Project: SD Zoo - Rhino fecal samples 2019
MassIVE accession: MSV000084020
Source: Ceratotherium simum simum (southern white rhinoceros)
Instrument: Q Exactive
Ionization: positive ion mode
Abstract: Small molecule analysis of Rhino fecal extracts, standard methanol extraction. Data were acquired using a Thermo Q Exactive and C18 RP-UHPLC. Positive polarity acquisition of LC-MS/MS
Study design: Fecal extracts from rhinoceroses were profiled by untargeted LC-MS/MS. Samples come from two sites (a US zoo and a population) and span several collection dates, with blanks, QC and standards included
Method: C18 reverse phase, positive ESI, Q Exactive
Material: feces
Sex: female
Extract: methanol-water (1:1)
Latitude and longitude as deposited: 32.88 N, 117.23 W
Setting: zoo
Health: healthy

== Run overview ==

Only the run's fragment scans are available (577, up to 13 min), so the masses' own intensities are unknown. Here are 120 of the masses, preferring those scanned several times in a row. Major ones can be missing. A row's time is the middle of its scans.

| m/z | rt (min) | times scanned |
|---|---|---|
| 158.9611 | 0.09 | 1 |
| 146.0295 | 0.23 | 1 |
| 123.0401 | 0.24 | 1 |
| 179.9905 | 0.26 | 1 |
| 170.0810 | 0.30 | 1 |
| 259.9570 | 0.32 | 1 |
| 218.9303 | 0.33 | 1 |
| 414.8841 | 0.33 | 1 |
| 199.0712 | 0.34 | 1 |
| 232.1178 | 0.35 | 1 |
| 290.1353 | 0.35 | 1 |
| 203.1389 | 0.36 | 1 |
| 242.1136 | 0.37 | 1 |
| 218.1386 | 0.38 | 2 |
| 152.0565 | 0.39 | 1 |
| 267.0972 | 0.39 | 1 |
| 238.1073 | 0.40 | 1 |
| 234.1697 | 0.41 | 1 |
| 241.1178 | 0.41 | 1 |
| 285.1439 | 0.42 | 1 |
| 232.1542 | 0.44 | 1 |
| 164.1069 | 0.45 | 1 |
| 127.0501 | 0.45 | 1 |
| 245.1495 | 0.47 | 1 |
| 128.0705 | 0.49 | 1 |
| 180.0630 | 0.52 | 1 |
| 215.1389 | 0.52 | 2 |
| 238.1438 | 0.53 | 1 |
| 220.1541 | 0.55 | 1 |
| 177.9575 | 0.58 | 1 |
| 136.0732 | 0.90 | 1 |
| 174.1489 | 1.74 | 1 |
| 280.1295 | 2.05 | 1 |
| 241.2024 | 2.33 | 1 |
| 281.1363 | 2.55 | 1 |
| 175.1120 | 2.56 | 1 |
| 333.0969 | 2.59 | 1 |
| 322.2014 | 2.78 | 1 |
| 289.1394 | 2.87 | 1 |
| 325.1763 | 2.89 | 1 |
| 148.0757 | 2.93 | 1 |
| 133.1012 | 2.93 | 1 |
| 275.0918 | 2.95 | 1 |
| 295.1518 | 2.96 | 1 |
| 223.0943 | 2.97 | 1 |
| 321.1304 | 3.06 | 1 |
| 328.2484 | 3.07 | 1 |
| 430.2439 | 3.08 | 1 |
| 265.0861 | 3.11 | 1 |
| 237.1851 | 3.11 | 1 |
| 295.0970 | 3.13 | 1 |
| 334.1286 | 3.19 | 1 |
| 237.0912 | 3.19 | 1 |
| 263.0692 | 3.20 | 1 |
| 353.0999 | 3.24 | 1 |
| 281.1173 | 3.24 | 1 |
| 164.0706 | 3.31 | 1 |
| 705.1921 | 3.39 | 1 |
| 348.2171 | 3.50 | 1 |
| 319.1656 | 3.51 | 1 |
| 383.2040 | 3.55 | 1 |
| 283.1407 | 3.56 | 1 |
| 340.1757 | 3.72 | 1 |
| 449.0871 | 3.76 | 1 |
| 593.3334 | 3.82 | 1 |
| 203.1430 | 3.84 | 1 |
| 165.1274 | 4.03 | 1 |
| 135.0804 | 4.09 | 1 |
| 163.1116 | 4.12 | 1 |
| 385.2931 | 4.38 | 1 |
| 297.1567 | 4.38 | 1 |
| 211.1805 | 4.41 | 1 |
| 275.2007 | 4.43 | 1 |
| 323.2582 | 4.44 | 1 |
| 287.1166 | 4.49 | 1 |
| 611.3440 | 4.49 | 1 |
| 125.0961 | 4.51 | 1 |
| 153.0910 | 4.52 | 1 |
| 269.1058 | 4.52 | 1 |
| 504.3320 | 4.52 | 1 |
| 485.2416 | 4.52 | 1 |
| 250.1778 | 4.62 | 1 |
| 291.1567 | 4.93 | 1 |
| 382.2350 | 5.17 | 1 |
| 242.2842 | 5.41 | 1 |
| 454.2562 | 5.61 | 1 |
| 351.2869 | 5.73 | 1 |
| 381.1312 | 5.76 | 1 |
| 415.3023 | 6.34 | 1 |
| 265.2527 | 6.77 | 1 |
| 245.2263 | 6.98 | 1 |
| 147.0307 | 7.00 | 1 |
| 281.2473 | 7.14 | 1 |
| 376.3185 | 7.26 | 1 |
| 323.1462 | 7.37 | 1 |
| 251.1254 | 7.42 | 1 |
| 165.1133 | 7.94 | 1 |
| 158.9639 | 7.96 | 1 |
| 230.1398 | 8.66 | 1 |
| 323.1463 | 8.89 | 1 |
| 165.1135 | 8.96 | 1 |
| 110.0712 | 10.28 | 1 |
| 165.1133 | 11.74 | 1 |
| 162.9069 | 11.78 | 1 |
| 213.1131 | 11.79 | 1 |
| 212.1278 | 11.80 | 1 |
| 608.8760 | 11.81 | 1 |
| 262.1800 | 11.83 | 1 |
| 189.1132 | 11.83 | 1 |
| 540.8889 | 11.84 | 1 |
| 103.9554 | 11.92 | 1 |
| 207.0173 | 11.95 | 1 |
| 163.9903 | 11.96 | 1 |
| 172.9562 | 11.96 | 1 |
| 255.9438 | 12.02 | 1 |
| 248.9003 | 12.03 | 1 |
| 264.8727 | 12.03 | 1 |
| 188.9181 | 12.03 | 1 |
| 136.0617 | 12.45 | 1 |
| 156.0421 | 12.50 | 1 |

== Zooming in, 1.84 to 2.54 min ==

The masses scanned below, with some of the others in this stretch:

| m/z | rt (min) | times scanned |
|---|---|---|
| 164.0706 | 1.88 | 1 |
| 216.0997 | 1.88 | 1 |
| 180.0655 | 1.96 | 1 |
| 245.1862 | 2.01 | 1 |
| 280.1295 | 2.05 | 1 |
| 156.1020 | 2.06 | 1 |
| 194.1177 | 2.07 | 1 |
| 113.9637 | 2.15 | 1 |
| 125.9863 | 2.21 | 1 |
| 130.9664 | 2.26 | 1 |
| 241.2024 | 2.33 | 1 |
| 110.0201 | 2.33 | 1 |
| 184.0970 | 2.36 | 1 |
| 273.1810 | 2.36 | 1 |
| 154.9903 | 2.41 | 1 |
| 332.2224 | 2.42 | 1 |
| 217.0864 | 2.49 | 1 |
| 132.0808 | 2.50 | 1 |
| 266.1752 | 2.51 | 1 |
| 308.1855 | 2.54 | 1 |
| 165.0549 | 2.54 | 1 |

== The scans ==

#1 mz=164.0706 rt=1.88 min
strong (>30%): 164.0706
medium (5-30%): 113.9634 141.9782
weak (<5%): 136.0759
Ion formula probably C9H10NO2+. This scan alone may not settle the call.

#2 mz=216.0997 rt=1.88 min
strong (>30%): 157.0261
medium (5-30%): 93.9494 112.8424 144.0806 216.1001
Ion formula probably C11H15NNaO2+. (p = 0.60).
Fragment ions:
  m/z 144.0806 C10H10N+
  m/z 157.0261 C8H6NaO2+ loss of C3H9N
  m/z 216.1001 precursor

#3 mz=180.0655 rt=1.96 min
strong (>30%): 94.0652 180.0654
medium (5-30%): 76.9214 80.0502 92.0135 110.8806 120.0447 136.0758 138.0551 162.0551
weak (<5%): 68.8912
[M+H]+ of 4-Acetamidobenzoic acid (C9H9NO3); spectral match. CC(=O)Nc1ccc(C(=O)O)cc1 Isomers are not excluded. Compound class: Benzene and substituted derivatives.
Fragment ions:
  m/z 94.0652 C6H8N+ loss of C3H2O3
  m/z 120.0447 C7H6NO+ loss of C2H4O2
  m/z 136.0758 C8H10NO+ loss of CO2
  m/z 138.0551 C7H8NO2+ loss of C2H2O
  m/z 162.0551 C9H8NO2+ loss of H2O
  m/z 180.0654 precursor

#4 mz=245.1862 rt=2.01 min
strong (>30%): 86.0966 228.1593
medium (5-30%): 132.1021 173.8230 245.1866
Tentatively Leucylleucine, CC(C)CC(N)C(=O)NC(CC(C)C)C(=O)O or a related isomer (C12H24N2O3, [M+H]+). (p = 0.52). Likely class: Carboxylic acids and derivatives.
Structure candidates for C12H24N2O3 [M+H]+, most likely first:
  Leucylleucine, CC(C)CC(N)C(=O)NC(CC(C)C)C(=O)O (0.36)
  H-Leu-Ile-OH, CCC(C)C(NC(=O)C(N)CC(C)C)C(=O)O (0.05)
  none of these (0.59)
Fragment ions:
  m/z 86.0966 C5H12N+
  m/z 132.1021 C6H14NO2+
  m/z 228.1593 C12H22NO3+ loss of NH3
  m/z 245.1866 precursor

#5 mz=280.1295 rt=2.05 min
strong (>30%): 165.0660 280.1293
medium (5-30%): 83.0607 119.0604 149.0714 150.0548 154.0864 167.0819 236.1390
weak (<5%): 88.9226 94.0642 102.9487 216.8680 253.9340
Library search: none. Formula candidates: C13H18N3O4+, score 0.37. Mass differences fit CO2 to 236.1390. Low-mass fragments fit 167.0819 C8H11N2O2+, 154.0864 C8H12NO2+, 119.0604 C7H7N2+, 83.0607 C4H7N2+.

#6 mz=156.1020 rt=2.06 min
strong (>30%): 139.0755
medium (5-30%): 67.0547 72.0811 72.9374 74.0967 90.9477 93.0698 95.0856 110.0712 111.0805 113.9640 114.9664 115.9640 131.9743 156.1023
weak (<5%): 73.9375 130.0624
Composition C8H14NO2+; not identified further. (p = 0.99).
Fragment ions:
  m/z 67.0547 C5H7+ loss of C3H7NO2
  m/z 72.0811 C4H10N+ loss of C4H4O2
  m/z 74.0967 C4H12N+ loss of C4H2O2
  m/z 93.0698 C7H9+ loss of CH5NO2
  m/z 95.0856 C7H11+ loss of CH3NO2
  m/z 111.0805 C7H11O+ loss of CH3NO
  m/z 139.0755 C8H11O2+ loss of NH3
  m/z 156.1023 precursor

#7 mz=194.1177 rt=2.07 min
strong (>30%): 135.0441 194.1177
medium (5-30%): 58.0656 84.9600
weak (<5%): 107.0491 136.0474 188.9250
Composition C11H16NO2+; not identified further. (p = 1.00).
Structure candidates for C11H16NO2 [M]+, most likely first:
  (4-carboxyphenyl)methyl-trimethylazanium, C[N+](C)(C)Cc1ccc(C(=O)O)cc1 (0.32)
  (3-carboxyphenyl)methyl-trimethylazanium, C[N+](C)(C)Cc1cccc(C(=O)O)c1 (0.05)
  none of these (0.63)
Fragment ions:
  m/z 58.0656 C3H8N+
  m/z 107.0491 C7H7O+ loss of C4H9NO
  m/z 135.0441 C8H7O2+ loss of C3H9N
  m/z 194.1177 precursor

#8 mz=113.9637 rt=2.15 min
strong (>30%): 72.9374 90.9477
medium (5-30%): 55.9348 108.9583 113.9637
Likely iron adduct ion: FeC2H4NO+. (p = 0.97)

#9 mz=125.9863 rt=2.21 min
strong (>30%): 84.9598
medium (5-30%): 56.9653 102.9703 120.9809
Likely calcium adduct ion: CaC3H4NO2+. (p = 0.65)

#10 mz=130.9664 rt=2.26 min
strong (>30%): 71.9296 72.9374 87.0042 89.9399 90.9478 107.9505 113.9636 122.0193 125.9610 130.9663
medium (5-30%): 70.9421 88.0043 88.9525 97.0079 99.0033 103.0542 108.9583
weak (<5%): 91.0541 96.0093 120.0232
Likely iron adduct ion: FeC2H5NO2+. (p = 0.97)

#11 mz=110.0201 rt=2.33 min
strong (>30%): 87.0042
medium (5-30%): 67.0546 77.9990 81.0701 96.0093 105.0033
Likely inorganic or metal-containing ion. This scan alone may not settle the call. (p = 0.90)

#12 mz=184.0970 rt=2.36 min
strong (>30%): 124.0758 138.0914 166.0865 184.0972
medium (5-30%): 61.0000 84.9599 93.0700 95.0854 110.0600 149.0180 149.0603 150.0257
C9H14NO3+; most likely C9H13NO3 as [M+H]+. No structure assigned. (p = 0.89).
Structure candidates for C9H13NO3 [M+H]+, most likely first:
  CC1(C)OC(=O)C2C(=O)NCCC21 (0.07)
  O=C(O)CC12CCCN1C(=O)CC2 (in silico) (0.04)
  none of these (0.89)
Fragment ions:
  m/z 93.0700 C7H9+ loss of C2H5NO3
  m/z 95.0854 C7H11+ loss of C2H3NO3
  m/z 110.0600 C6H8NO+ loss of C3H6O2
  m/z 124.0758 C7H10NO+ loss of C2H4O2
  m/z 138.0914 C8H12NO+ loss of CH2O2
  m/z 149.0603 C9H9O2+ loss of H2O + NH3
  m/z 166.0865 C9H12NO2+ loss of H2O
  m/z 184.0972 precursor

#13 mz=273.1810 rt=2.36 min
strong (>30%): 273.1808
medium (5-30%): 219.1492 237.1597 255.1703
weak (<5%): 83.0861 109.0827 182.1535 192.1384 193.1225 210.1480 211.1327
Composition C13H25N2O4+; not identified further. (p = 0.99).
Fragment ions:
  m/z 83.0861 C6H11+
  m/z 182.1535 C11H20NO+ loss of C2H5NO3
  m/z 192.1384 C12H18NO+
  m/z 193.1225 C12H17O2+
  m/z 210.1480 C12H20NO2+ loss of CH5NO2
  m/z 211.1327 C12H19O3+ loss of CH6N2O
  m/z 219.1492 C13H19N2O+ loss of 3 H2O
  m/z 237.1597 C13H21N2O2+ loss of 2 H2O
  m/z 255.1703 C13H23N2O3+ loss of H2O
  m/z 273.1808 precursor

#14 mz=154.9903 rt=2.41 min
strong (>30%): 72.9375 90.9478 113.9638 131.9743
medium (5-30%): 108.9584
Likely inorganic or metal-containing ion. (p = 0.80)

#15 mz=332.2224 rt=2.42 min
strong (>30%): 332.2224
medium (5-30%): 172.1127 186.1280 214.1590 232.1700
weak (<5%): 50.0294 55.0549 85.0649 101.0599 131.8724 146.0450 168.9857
Ion formula probably C20H30NO3+. This scan alone may not settle the call. (p = 0.80).
Fragment ions:
  m/z 55.0549 C4H7+
  m/z 85.0649 C5H9O+
  m/z 101.0599 C5H9O2+
  m/z 172.1127 C12H14N+
  m/z 186.1280 C13H16N+
  m/z 214.1590 C15H20N+
  m/z 232.1700 C15H22NO+
  m/z 332.2224 precursor

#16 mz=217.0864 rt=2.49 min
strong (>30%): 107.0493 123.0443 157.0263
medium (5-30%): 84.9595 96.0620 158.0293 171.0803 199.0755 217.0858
Ion formula probably C13H13O3+. (p = 0.66).
Fragment ions:
  m/z 107.0493 C7H7O+
  m/z 123.0443 C7H7O2+ loss of C6H6O
  m/z 171.0803 C12H11O+ loss of CH2O2
  m/z 199.0755 C13H11O2+ loss of H2O
  m/z 217.0858 precursor

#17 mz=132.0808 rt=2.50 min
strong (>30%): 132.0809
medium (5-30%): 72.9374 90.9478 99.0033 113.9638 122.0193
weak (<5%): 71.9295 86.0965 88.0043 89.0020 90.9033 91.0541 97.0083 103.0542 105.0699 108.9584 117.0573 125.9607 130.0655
Ion formula probably C9H10N+.

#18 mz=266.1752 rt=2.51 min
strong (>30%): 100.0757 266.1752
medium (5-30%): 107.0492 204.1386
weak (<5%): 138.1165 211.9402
C15H24NO3+; most likely C15H23NO3 as [M+H]+. No structure assigned. (p = 0.89).
Fragment ions:
  m/z 100.0757 C5H10NO+
  m/z 107.0492 C7H7O+
  m/z 204.1386 C13H18NO+ loss of C2H6O2
  m/z 266.1752 precursor

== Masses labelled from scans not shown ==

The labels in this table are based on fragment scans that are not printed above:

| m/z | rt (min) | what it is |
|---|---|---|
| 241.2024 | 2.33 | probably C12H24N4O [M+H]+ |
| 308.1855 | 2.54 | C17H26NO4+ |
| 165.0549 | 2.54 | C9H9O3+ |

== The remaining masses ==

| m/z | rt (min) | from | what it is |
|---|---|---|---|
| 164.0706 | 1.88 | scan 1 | tentatively C9H10NO2+ |
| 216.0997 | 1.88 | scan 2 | tentatively C11H15NNaO2+ |
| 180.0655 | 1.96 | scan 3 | putatively 4-Acetamidobenzoic acid, C9H9NO3 [M+H]+ |
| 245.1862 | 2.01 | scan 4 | tentatively Leucylleucine or an isomer, C12H24N2O3 [M+H]+ |
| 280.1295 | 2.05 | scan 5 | not assigned |
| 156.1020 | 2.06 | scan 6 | C8H14NO2+ |
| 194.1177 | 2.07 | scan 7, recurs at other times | C11H16NO2+ (perhaps background, or a peak's tail) |
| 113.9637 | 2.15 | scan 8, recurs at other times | probably an iron adduct ion (perhaps background, or a peak's tail) |
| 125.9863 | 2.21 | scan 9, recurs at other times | probably a calcium adduct ion (perhaps background, or a peak's tail) |
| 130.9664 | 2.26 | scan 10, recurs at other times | probably an iron adduct ion (perhaps background, or a peak's tail) |
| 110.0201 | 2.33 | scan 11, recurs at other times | probably an inorganic or metal-containing ion (perhaps background, or a peak's tail) |
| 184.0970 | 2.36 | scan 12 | probably C9H13NO3 [M+H]+ |
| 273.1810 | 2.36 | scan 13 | C13H25N2O4+ |
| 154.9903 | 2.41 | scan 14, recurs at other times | probably an inorganic or metal-containing ion (perhaps background, or a peak's tail) |
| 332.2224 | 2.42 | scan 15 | tentatively C20H30NO3+ |
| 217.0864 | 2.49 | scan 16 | tentatively C13H13O3+ |
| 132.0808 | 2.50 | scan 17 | tentatively C9H10N+ |
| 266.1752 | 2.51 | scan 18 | probably C15H23NO3 [M+H]+ |